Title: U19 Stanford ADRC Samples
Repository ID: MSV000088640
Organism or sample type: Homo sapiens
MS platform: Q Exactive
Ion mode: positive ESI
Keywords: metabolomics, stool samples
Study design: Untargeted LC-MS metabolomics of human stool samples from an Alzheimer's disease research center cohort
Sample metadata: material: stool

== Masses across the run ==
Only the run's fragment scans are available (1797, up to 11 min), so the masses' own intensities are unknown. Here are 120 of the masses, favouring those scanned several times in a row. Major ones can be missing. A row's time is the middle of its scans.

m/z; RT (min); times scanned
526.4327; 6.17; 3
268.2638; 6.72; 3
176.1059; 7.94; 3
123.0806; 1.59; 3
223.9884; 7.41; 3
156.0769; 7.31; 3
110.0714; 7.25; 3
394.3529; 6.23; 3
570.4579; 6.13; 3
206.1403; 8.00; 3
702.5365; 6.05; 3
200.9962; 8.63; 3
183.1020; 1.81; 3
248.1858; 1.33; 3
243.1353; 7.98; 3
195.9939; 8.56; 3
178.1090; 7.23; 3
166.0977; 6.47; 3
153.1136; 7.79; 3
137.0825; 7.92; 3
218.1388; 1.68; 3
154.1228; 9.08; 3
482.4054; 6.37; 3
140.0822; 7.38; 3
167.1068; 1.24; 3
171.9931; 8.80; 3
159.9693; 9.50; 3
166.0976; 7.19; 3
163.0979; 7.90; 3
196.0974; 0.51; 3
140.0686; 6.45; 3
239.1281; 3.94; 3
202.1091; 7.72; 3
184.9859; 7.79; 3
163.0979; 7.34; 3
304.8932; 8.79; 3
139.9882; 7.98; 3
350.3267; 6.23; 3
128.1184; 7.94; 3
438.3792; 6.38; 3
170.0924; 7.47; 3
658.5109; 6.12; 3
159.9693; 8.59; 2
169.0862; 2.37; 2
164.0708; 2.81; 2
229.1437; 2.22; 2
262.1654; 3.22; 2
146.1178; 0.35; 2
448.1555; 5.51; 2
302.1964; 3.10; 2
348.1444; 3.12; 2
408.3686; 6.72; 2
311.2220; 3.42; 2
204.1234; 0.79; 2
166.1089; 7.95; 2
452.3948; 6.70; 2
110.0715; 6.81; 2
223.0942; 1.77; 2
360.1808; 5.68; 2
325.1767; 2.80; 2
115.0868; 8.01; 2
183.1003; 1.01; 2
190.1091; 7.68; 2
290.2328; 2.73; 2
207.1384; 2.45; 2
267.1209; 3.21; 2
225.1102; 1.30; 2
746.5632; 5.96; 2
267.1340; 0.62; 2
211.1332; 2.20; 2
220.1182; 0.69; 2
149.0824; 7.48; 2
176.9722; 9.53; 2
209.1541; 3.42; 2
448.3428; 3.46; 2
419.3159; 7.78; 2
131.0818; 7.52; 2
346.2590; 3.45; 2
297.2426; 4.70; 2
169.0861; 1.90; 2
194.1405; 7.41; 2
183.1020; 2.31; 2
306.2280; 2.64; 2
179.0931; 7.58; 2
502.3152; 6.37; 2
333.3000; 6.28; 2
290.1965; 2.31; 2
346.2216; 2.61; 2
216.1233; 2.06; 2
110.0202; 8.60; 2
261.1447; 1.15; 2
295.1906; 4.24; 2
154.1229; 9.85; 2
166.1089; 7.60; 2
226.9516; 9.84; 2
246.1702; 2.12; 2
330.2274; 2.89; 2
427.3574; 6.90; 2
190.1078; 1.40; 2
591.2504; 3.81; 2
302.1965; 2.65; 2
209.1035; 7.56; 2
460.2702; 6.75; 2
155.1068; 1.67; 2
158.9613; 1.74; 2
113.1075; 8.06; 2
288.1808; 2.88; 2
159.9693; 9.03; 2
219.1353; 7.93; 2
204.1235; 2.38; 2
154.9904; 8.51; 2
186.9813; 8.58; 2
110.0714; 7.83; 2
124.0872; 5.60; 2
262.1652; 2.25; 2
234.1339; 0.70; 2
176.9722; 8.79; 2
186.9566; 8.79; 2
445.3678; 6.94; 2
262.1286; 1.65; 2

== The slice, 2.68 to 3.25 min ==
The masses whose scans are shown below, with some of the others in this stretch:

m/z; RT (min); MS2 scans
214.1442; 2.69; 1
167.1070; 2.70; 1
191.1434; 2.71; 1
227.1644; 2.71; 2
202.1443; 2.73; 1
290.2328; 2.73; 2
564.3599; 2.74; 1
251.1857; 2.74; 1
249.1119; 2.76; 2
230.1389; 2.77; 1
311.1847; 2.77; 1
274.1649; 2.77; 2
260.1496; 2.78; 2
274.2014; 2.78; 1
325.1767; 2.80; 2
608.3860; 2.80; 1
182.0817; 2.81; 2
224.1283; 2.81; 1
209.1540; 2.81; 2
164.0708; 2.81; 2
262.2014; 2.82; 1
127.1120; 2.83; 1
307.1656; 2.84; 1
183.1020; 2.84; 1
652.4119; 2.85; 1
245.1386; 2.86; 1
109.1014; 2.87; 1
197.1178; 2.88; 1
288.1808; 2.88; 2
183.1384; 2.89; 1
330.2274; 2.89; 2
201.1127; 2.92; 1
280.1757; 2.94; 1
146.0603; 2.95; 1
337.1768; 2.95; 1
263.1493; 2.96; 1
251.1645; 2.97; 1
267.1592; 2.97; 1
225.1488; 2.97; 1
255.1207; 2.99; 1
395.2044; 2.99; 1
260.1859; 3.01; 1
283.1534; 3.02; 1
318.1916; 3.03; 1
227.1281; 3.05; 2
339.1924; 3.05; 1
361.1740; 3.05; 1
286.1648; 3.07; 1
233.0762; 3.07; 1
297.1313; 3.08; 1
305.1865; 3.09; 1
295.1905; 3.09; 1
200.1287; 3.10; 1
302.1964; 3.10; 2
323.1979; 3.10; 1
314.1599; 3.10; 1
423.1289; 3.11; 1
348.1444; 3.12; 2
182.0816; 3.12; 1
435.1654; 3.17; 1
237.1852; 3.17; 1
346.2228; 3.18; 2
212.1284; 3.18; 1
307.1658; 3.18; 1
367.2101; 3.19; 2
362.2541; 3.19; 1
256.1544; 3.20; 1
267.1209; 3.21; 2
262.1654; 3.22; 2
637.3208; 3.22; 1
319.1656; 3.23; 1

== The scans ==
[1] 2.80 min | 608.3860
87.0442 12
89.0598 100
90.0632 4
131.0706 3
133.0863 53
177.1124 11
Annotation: Formula C26H54O14, ion [M+NH4]+. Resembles HO-PEG13-OH (OCCOCCOCCOCCOCCOCCOCCOCCOCCOCCOCCOCCOCCO) but not peak for peak; possibly an isomer.
Annotated peaks: 87.0442: C4H7O2+; 89.0598: C4H9O2+; 133.0863: C6H13O3+; 177.1124: C8H17O4+

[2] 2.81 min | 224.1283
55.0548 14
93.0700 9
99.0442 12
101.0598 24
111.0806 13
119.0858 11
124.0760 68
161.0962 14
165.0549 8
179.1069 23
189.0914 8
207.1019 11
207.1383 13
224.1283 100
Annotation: The ion is C12H18NO3+.
Annotated peaks: 55.0548: C4H7+; 93.0700: C7H9+; 99.0442: C5H7O2+; 101.0598: C5H9O2+; 111.0806: C7H11O+; 119.0858: C9H11+; 124.0760: C7H10NO+; 161.0962: C11H13O+ loss of CH5NO2; 165.0549: C9H9O3+ loss of C3H9N; 179.1069: C11H15O2+ loss of CH3NO; 189.0914: C12H13O2+ loss of H2O + NH3; 207.1019: C12H15O3+ loss of NH3; 224.1283: C12H18NO3+ precursor

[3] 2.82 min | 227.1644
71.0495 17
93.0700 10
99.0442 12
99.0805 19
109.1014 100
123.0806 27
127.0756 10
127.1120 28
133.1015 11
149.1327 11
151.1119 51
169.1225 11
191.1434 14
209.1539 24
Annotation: The ion is C13H23O3+.
Annotated peaks: 71.0495: C4H7O+; 93.0700: C7H9+; 99.0442: C5H7O2+; 99.0805: C6H11O+; 109.1014: C8H13+; 123.0806: C8H11O+; 127.0756: C7H11O2+; 127.1120: C8H15O+; 133.1015: C10H13+; 149.1327: C11H17+ loss of C2H6O3; 151.1119: C10H15O+ loss of C3H8O2; 169.1225: C10H17O2+ loss of C3H6O; 191.1434: C13H19O+ loss of 2 H2O; 209.1539: C13H21O2+ loss of H2O

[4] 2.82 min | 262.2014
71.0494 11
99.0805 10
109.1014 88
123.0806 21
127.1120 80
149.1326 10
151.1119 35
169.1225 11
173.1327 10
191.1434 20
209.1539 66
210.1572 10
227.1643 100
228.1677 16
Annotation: Ion C13H28NO4+, likely [M+NH4]+ of C13H24O4; structure open.
Annotated peaks: 71.0494: C4H7O+; 99.0805: C6H11O+; 109.1014: C8H13+; 123.0806: C8H11O+; 127.1120: C8H15O+; 149.1326: C11H17+; 151.1119: C10H15O+; 169.1225: C10H17O2+; 173.1327: C13H17+; 191.1434: C13H19O+; 209.1539: C13H21O2+ loss of 2 H2O + NH3; 227.1643: C13H23O3+ loss of H2O + NH3
Chance of each structure for C13H24O4 [M+NH4]+: CC(=O)CCC(O)C1(C)CCC(C(C)(C)O)O1 11%; other 89%

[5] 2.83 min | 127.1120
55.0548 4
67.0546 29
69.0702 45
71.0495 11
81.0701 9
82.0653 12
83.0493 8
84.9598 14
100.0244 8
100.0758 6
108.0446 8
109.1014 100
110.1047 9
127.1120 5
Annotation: The ion is C8H15O+.
Annotated peaks: 55.0548: C4H7+ loss of C4H8O; 67.0546: C5H7+ loss of C3H8O; 69.0702: C5H9+ loss of C3H6O; 71.0495: C4H7O+ loss of C4H8; 81.0701: C6H9+ loss of C2H6O; 83.0493: C5H7O+ loss of C3H8; 109.1014: C8H13+ loss of H2O; 127.1120: C8H15O+ precursor
Chance of each structure for C8H14O [M+H]+: sulcatone, CC(=O)CCC=C(C)C 17%; 5-Octen-2-one, CCC=CCCC(C)=O 5%; 5-Methyl-5-hepten-2-one, CC=C(C)CCC(C)=O 5%; other 73%

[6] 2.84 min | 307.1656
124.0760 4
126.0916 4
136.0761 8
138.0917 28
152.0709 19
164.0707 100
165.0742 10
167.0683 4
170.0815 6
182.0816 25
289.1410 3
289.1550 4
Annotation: The ion is C16H23N2O4+.
Annotated peaks: 124.0760: C7H10NO+; 126.0916: C7H12NO+; 136.0761: C8H10NO+; 138.0917: C8H12NO+; 152.0709: C8H10NO2+; 164.0707: C9H10NO2+; 170.0815: C8H12NO3+; 182.0816: C9H12NO3+; 289.1550: C16H21N2O3+ loss of H2O

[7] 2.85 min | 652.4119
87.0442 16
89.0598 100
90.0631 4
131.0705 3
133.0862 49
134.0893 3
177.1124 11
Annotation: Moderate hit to HO-PEG14-OH, O(CCOCCOCCOCCOCCO)CCOCCOCCOCCOCCOCCOCCOCCOCCO; C28H58O15 as [M+NH4]+. The formula is firmer than the structure.
Annotated peaks: 87.0442: C4H7O2+; 89.0598: C4H9O2+; 131.0705: C6H11O3+; 133.0862: C6H13O3+; 177.1124: C8H17O4+

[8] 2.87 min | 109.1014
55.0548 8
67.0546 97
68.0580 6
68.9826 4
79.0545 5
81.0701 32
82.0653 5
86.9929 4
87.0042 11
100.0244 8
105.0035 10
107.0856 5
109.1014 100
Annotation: The ion is C8H13+.
Annotated peaks: 55.0548: C4H7+ loss of C4H6; 67.0546: C5H7+ loss of C3H6; 79.0545: C6H7+ loss of C2H6; 81.0701: C6H9+ loss of C2H4; 109.1014: C8H13+ precursor

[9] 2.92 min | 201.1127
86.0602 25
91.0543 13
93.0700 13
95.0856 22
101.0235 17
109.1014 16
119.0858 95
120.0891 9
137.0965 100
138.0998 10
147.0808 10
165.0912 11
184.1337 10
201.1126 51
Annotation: The ion is C10H17O4+.
Annotated peaks: 91.0543: C7H7+; 93.0700: C7H9+; 95.0856: C7H11+; 101.0235: C4H5O3+; 109.1014: C8H13+ loss of C2H4O4; 119.0858: C9H11+; 137.0965: C9H13O+ loss of CH2O2 + H2O; 147.0808: C10H11O+ loss of 3 H2O; 165.0912: C10H13O2+ loss of 2 H2O; 201.1126: C10H17O4+ precursor

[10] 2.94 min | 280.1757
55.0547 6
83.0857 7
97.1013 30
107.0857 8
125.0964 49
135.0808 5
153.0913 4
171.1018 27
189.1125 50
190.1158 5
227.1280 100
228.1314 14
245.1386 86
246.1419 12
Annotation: Ion C12H26NO6+, likely [M+NH4]+ of C12H22O6; structure open.
Annotated peaks: 55.0547: C4H7+; 83.0857: C6H11+; 97.1013: C7H13+; 107.0857: C8H11+; 125.0964: C8H13O+; 135.0808: C9H11O+; 153.0913: C9H13O2+; 171.1018: C9H15O3+; 189.1125: C9H17O4+ loss of C3H9NO2; 227.1280: C12H19O4+ loss of 2 H2O + NH3; 245.1386: C12H21O5+ loss of H2O + NH3

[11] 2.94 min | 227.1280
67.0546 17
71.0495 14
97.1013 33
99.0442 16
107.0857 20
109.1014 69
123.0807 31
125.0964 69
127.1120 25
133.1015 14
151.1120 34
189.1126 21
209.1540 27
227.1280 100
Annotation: The ion is C12H19O4+.
Annotated peaks: 67.0546: C5H7+; 71.0495: C4H7O+; 97.1013: C7H13+; 99.0442: C5H7O2+; 107.0857: C8H11+; 109.1014: C8H13+; 123.0807: C8H11O+; 125.0964: C8H13O+; 127.1120: C8H15O+; 133.1015: C10H13+ loss of C2H6O4; 151.1120: C10H15O+ loss of C2H4O3; 189.1126: C9H17O4+ loss of C3H2; 227.1280: C12H19O4+ precursor

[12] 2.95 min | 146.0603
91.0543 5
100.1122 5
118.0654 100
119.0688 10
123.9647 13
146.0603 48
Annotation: The ion is C9H8NO+.
Annotated peaks: 91.0543: C7H7+ loss of C2HNO; 118.0654: C8H8N+ loss of CO; 146.0603: C9H8NO+ precursor

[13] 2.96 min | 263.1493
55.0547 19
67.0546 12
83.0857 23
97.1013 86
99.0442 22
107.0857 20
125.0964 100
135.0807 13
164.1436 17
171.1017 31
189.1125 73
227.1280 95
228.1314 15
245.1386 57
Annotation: Comes out with scan 10, and the two masses fit one molecule, C12H22O6, as [M+NH4]+ there and [M+H]+ here. Level 3: C12H22O6 | [M+H]+ | MG 9:1;O2 or isomer. Belongs to monoacylglycerol.
Annotated peaks: 55.0547: C4H7+; 67.0546: C5H7+; 83.0857: C6H11+; 97.1013: C7H13+; 107.0857: C8H11+; 125.0964: C8H13O+; 135.0807: C9H11O+; 171.1017: C9H15O3+ loss of C3H8O3; 189.1125: C9H17O4+ loss of C3H6O2; 227.1280: C12H19O4+ loss of 2 H2O; 245.1386: C12H21O5+ loss of H2O

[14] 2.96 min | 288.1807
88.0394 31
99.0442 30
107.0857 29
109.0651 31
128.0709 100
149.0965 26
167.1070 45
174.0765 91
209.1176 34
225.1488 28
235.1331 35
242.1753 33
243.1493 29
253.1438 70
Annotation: The ion is C14H26NO5+.
Annotated peaks: 88.0394: C3H6NO2+; 99.0442: C5H7O2+; 107.0857: C8H11+; 109.0651: C7H9O+; 128.0709: C6H10NO2+; 149.0965: C10H13O+; 167.1070: C10H15O2+; 174.0765: C7H12NO4+; 209.1176: C12H17O3+; 225.1488: C13H21O3+ loss of CH5NO2; 235.1331: C14H19O3+ loss of 2 H2O + NH3; 242.1753: C13H24NO3+ loss of CH2O2; 253.1438: C14H21O4+ loss of H2O + NH3

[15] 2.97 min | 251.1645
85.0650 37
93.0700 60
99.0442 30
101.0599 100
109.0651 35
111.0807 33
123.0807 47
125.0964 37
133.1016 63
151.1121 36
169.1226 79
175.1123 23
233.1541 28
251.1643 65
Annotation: The ion is C15H23O3+.
Annotated peaks: 85.0650: C5H9O+; 93.0700: C7H9+; 99.0442: C5H7O2+; 101.0599: C5H9O2+; 109.0651: C7H9O+; 111.0807: C7H11O+; 123.0807: C8H11O+; 125.0964: C8H13O+; 133.1016: C10H13+; 151.1121: C10H15O+; 169.1226: C10H17O2+ loss of C5H6O; 175.1123: C12H15O+ loss of C3H8O2; 233.1541: C15H21O2+ loss of H2O; 251.1643: C15H23O3+ precursor

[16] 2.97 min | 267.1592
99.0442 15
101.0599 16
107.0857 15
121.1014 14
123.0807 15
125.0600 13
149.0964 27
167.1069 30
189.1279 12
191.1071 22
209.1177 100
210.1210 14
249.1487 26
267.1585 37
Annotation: The ion is C15H23O4+.
Annotated peaks: 99.0442: C5H7O2+; 101.0599: C5H9O2+; 107.0857: C8H11+; 121.1014: C9H13+; 123.0807: C8H11O+; 125.0600: C7H9O2+; 149.0964: C10H13O+; 167.1069: C10H15O2+; 189.1279: C13H17O+ loss of C2H6O3; 191.1071: C12H15O2+ loss of C3H8O2; 209.1177: C12H17O3+ loss of C3H6O; 249.1487: C15H21O3+ loss of H2O; 267.1585: C15H23O4+ precursor

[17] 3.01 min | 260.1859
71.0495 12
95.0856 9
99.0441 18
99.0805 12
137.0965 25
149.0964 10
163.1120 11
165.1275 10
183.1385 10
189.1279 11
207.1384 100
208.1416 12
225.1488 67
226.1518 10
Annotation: Ion C13H26NO4+, likely [M+NH4]+ of C13H22O4; structure open.
Annotated peaks: 71.0495: C4H7O+; 95.0856: C7H11+; 99.0441: C5H7O2+; 99.0805: C6H11O+; 137.0965: C9H13O+; 149.0964: C10H13O+; 163.1120: C11H15O+; 165.1275: C11H17O+; 183.1385: C11H19O2+ loss of C2H7NO2; 189.1279: C13H17O+; 207.1384: C13H19O2+ loss of 2 H2O + NH3; 225.1488: C13H21O3+ loss of H2O + NH3

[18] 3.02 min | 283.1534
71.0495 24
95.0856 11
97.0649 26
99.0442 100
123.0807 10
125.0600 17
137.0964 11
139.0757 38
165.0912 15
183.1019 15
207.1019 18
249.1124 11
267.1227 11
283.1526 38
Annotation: The ion is C15H23O5+.
Annotated peaks: 71.0495: C4H7O+; 95.0856: C7H11+; 97.0649: C6H9O+; 99.0442: C5H7O2+; 123.0807: C8H11O+; 125.0600: C7H9O2+; 137.0964: C9H13O+; 139.0757: C8H11O2+; 165.0912: C10H13O2+; 183.1019: C10H15O3+; 207.1019: C12H15O3+ loss of C3H8O2; 249.1124: C14H17O4+; 267.1227: C14H19O5+ loss of CH4; 283.1526: C15H23O5+ precursor
Chance of each structure for C15H22O5 [M+H]+: 2,5,8,11,14-Pentadecanepentone, CC(=O)CCC(=O)CCC(=O)CCC(=O)CCC(C)=O 13%; 4,4-bis(2-oxopropyl)nonane-2,5,8-trione, CC(=O)CCC(=O)C(CC(C)=O)(CC(C)=O)CC(C)=O 7%; other 80%

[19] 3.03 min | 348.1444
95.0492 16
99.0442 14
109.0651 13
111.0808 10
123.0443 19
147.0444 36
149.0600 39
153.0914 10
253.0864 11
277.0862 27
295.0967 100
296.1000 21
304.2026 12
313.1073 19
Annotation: Ion C18H22NO6+, likely [M+NH4]+ of C18H18O6; structure open.
Annotated peaks: 95.0492: C6H7O+; 99.0442: C5H7O2+; 109.0651: C7H9O+; 111.0808: C7H11O+; 123.0443: C7H7O2+; 147.0444: C9H7O2+; 149.0600: C9H9O2+; 153.0914: C9H13O2+; 253.0864: C16H13O3+; 277.0862: C18H13O3+; 295.0967: C18H15O4+ loss of 2 H2O + NH3; 313.1073: C18H17O5+ loss of H2O + NH3

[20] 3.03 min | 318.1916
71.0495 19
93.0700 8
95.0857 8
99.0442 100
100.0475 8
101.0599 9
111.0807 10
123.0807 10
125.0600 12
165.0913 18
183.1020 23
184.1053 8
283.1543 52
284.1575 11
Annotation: Ion C15H28NO6+, likely [M+NH4]+ of C15H24O6; structure open.
Annotated peaks: 71.0495: C4H7O+; 93.0700: C7H9+; 95.0857: C7H11+; 99.0442: C5H7O2+; 101.0599: C5H9O2+; 111.0807: C7H11O+; 123.0807: C8H11O+; 125.0600: C7H9O2+; 165.0913: C10H13O2+; 183.1020: C10H15O3+; 283.1543: C15H23O5+ loss of H2O + NH3

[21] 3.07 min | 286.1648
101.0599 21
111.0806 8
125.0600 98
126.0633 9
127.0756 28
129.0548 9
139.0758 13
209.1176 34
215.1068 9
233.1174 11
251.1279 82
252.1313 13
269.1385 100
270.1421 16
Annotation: Ion C14H24NO5+, likely [M+NH4]+ of C14H20O5; structure open.
Annotated peaks: 101.0599: C5H9O2+; 111.0806: C7H11O+; 125.0600: C7H9O2+; 127.0756: C7H11O2+; 129.0548: C6H9O3+; 139.0758: C8H11O2+; 209.1176: C12H17O3+ loss of C2H7NO2; 215.1068: C14H15O2+; 233.1174: C14H17O3+ loss of 2 H2O + NH3; 251.1279: C14H19O4+ loss of H2O + NH3; 269.1385: C14H21O5+ loss of NH3
Chance of each structure for C14H20O5 [M+NH4]+: CC1(C2CCC(C3(C)CCC(=O)O3)O2)CCC(=O)O1 47%; other 53%

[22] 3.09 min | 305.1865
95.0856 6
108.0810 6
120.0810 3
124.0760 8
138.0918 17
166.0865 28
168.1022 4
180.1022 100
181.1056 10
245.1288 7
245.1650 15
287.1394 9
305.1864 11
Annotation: The ion is C17H25N2O3+.
Annotated peaks: 95.0856: C7H11+; 108.0810: C7H10N+; 124.0760: C7H10NO+; 138.0918: C8H12NO+; 166.0865: C9H12NO2+; 168.1022: C9H14NO2+; 180.1022: C10H14NO2+; 245.1288: C14H17N2O2+ loss of C3H8O; 245.1650: C15H21N2O+ loss of C2H4O2; 305.1864: C17H25N2O3+ precursor

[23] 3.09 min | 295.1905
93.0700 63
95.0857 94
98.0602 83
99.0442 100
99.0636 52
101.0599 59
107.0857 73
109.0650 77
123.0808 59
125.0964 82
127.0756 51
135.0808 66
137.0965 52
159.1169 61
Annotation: Ion C17H27O4+, likely [M+H]+ of C17H26O4; structure open.
Annotated peaks: 93.0700: C7H9+; 95.0857: C7H11+; 99.0442: C5H7O2+; 101.0599: C5H9O2+; 107.0857: C8H11+; 109.0650: C7H9O+; 123.0808: C8H11O+; 125.0964: C8H13O+; 127.0756: C7H11O2+; 135.0808: C9H11O+; 137.0965: C9H13O+; 159.1169: C12H15+

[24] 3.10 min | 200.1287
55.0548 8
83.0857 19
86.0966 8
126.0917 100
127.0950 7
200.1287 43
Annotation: The ion is C10H18NO3+.
Annotated peaks: 55.0548: C4H7+; 83.0857: C6H11+; 86.0966: C5H12N+; 126.0917: C7H12NO+ loss of C3H6O2; 200.1287: C10H18NO3+ precursor

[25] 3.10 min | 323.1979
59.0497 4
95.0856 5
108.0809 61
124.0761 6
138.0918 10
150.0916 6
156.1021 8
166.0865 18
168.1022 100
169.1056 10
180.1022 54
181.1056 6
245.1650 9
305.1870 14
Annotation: Tentative composition C17H27N2O4+.
Annotated peaks: 59.0497: C3H7O+; 95.0856: C7H11+; 108.0809: C7H10N+; 124.0761: C7H10NO+; 138.0918: C8H12NO+; 150.0916: C9H12NO+; 156.1021: C8H14NO2+; 166.0865: C9H12NO2+; 168.1022: C9H14NO2+; 180.1022: C10H14NO2+; 245.1650: C15H21N2O+ loss of C2H6O3; 305.1870: C17H25N2O3+ loss of H2O

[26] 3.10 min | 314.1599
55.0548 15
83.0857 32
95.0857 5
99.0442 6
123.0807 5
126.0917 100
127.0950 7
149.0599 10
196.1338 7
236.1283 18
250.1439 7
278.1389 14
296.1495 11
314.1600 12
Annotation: The ion is C15H24NO6+. Likely class: Carboxylic acids and derivatives.
Annotated peaks: 55.0548: C4H7+; 83.0857: C6H11+; 95.0857: C7H11+; 99.0442: C5H7O2+; 123.0807: C8H11O+; 126.0917: C7H12NO+; 149.0599: C9H9O2+; 196.1338: C11H18NO2+; 236.1283: C13H18NO3+ loss of C2H6O3; 250.1439: C14H20NO3+ loss of CH2O2 + H2O; 278.1389: C15H20NO4+ loss of 2 H2O; 296.1495: C15H22NO5+ loss of H2O; 314.1600: C15H24NO6+ precursor

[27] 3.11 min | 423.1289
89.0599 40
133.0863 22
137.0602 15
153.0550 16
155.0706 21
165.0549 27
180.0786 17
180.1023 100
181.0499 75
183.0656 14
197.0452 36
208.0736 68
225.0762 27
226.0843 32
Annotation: Ion C20H23O10+, likely [M+H]+ of C20H22O10; structure open. A better scan would help confirm this.
Annotated peaks: 89.0599: C4H9O2+; 133.0863: C6H13O3+; 137.0602: C8H9O2+; 153.0550: C8H9O3+; 155.0706: C8H11O3+; 165.0549: C9H9O3+; 180.0786: C10H12O3+•; 181.0499: C9H9O4+; 183.0656: C9H11O4+; 197.0452: C9H9O5+; 208.0736: C11H12O4+•; 225.0762: C11H13O5+; 226.0843: C11H14O5+•
Chance of each structure for C20H22O10 [M+H]+: COc1cc(C(=O)C(CO)Oc2c(OC)cc(C(=O)O)cc2OC)cc(OC)c1O 42%; other 58%

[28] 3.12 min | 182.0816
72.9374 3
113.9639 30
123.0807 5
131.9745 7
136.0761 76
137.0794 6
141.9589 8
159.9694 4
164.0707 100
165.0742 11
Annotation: Ion C9H12NO3+, likely [M+H]+ of C9H11NO3; structure open.
Annotated peaks: 123.0807: C8H11O+ loss of CHNO2; 136.0761: C8H10NO+ loss of CH2O2; 164.0707: C9H10NO2+ loss of H2O

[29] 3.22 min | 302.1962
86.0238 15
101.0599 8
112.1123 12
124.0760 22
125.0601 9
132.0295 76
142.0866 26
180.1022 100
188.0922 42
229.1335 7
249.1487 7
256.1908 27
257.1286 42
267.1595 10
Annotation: Ion C15H28NO5+, likely [M+H]+ of C15H27NO5; structure open. Likely class: Carboxylic acids and derivatives.
Annotated peaks: 86.0238: C3H4NO2+; 101.0599: C5H9O2+; 112.1123: C7H14N+; 124.0760: C7H10NO+; 125.0601: C7H9O2+; 132.0295: C4H6NO4+; 142.0866: C7H12NO2+; 188.0922: C8H14NO4+; 249.1487: C15H21O3+ loss of 2 H2O + NH3; 256.1908: C14H26NO3+ loss of CH2O2; 267.1595: C15H23O4+ loss of H2O + NH3

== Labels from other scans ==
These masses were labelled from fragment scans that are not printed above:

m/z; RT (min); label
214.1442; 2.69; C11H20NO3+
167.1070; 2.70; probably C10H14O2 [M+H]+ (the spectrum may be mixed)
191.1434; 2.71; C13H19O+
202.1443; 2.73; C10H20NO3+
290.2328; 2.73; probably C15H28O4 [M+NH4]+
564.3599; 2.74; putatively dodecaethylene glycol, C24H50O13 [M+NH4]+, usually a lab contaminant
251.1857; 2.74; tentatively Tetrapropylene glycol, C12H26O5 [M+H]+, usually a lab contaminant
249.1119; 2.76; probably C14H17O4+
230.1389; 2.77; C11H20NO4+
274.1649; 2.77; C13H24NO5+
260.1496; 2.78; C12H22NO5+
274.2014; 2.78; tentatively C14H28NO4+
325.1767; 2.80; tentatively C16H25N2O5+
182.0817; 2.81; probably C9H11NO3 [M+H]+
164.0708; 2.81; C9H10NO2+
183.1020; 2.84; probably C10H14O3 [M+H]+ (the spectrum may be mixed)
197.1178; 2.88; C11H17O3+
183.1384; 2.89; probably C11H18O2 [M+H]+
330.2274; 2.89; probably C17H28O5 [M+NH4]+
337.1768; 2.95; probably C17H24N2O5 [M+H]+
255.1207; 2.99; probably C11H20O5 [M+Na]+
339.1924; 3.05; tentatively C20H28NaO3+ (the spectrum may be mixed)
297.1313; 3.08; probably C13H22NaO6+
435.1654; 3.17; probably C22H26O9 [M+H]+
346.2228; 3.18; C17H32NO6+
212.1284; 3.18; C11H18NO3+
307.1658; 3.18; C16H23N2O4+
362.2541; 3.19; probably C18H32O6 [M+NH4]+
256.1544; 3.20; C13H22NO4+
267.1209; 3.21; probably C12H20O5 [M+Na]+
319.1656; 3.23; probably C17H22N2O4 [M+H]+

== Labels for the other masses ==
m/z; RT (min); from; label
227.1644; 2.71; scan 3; C13H23O3+
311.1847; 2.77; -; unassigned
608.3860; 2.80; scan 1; tentatively HO-PEG13-OH or an isomer, C26H54O14 [M+NH4]+, usually a lab contaminant
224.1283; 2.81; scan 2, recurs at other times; C12H18NO3+ (perhaps background, or a peak's tail)
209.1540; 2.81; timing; probably [M+H-2H2O]+ of the molecule that gives 262.2014 (C13H24O4)
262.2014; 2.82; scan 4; probably C13H24O4 [M+NH4]+
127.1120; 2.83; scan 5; C8H15O+
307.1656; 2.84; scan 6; C16H23N2O4+
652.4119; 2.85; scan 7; tentatively HO-PEG14-OH or an isomer, C28H58O15 [M+NH4]+, usually a lab contaminant
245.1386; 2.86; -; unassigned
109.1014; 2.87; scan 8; C8H13+
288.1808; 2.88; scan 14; C14H26NO5+
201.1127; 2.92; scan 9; C10H17O4+
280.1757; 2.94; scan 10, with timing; probably [M+NH4]+ of the molecule that gives 263.1493 (tentatively MG 9:1;O2 or an isomer)
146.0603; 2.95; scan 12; C9H8NO+
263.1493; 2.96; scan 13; tentatively MG 9:1;O2 or an isomer, C12H22O6 [M+H]+
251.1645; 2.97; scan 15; C15H23O3+
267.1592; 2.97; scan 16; C15H23O4+
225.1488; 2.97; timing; probably [M+H-H2O]+ of the molecule that gives 260.1859 (C13H22O4)
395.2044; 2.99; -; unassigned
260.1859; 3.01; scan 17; probably C13H22O4 [M+NH4]+
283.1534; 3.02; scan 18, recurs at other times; C15H23O5+ (perhaps background, or a peak's tail)
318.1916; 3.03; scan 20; probably C15H24O6 [M+NH4]+
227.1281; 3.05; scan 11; C12H19O4+
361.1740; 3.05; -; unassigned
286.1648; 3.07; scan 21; probably C14H20O5 [M+NH4]+
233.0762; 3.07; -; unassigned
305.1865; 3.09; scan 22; C17H25N2O3+
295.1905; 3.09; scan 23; probably C17H26O4 [M+H]+
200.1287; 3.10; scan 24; C10H18NO3+
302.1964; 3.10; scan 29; probably C15H27NO5 [M+H]+
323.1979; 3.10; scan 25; tentatively C17H27N2O4+
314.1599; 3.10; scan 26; C15H24NO6+
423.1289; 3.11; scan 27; probably C20H22O10 [M+H]+
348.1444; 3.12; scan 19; probably C18H18O6 [M+NH4]+
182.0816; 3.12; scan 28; probably C9H11NO3 [M+H]+
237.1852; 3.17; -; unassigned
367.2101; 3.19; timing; probably [M+Na]+ of the molecule that gives 362.2541 (C18H32O6)
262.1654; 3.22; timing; probably [M+NH4]+ of the molecule that gives 267.1209 (C12H20O5)
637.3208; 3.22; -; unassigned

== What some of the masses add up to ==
- At 2.82 min, 2 masses probably come from one molecule, C13H24O4: 262.2014 [M+NH4]+ and 209.1540 [M+H-2H2O]+.
- At 2.96 min, 2 masses probably come from one molecule, tentatively MG 9:1;O2 or an isomer (C12H22O6): 263.1493 [M+H]+ and 280.1757 [M+NH4]+.
- At 3.01 min, 2 masses probably come from one molecule, C13H22O4: 260.1859 [M+NH4]+ and 225.1488 [M+H-H2O]+.
- At 3.19 min, 2 masses probably come from one molecule, C18H32O6: 362.2541 [M+NH4]+ and 367.2101 [M+Na]+.
- At 3.21 min, 2 masses probably come from one molecule, C12H20O5: 267.1209 [M+Na]+ and 262.1654 [M+NH4]+.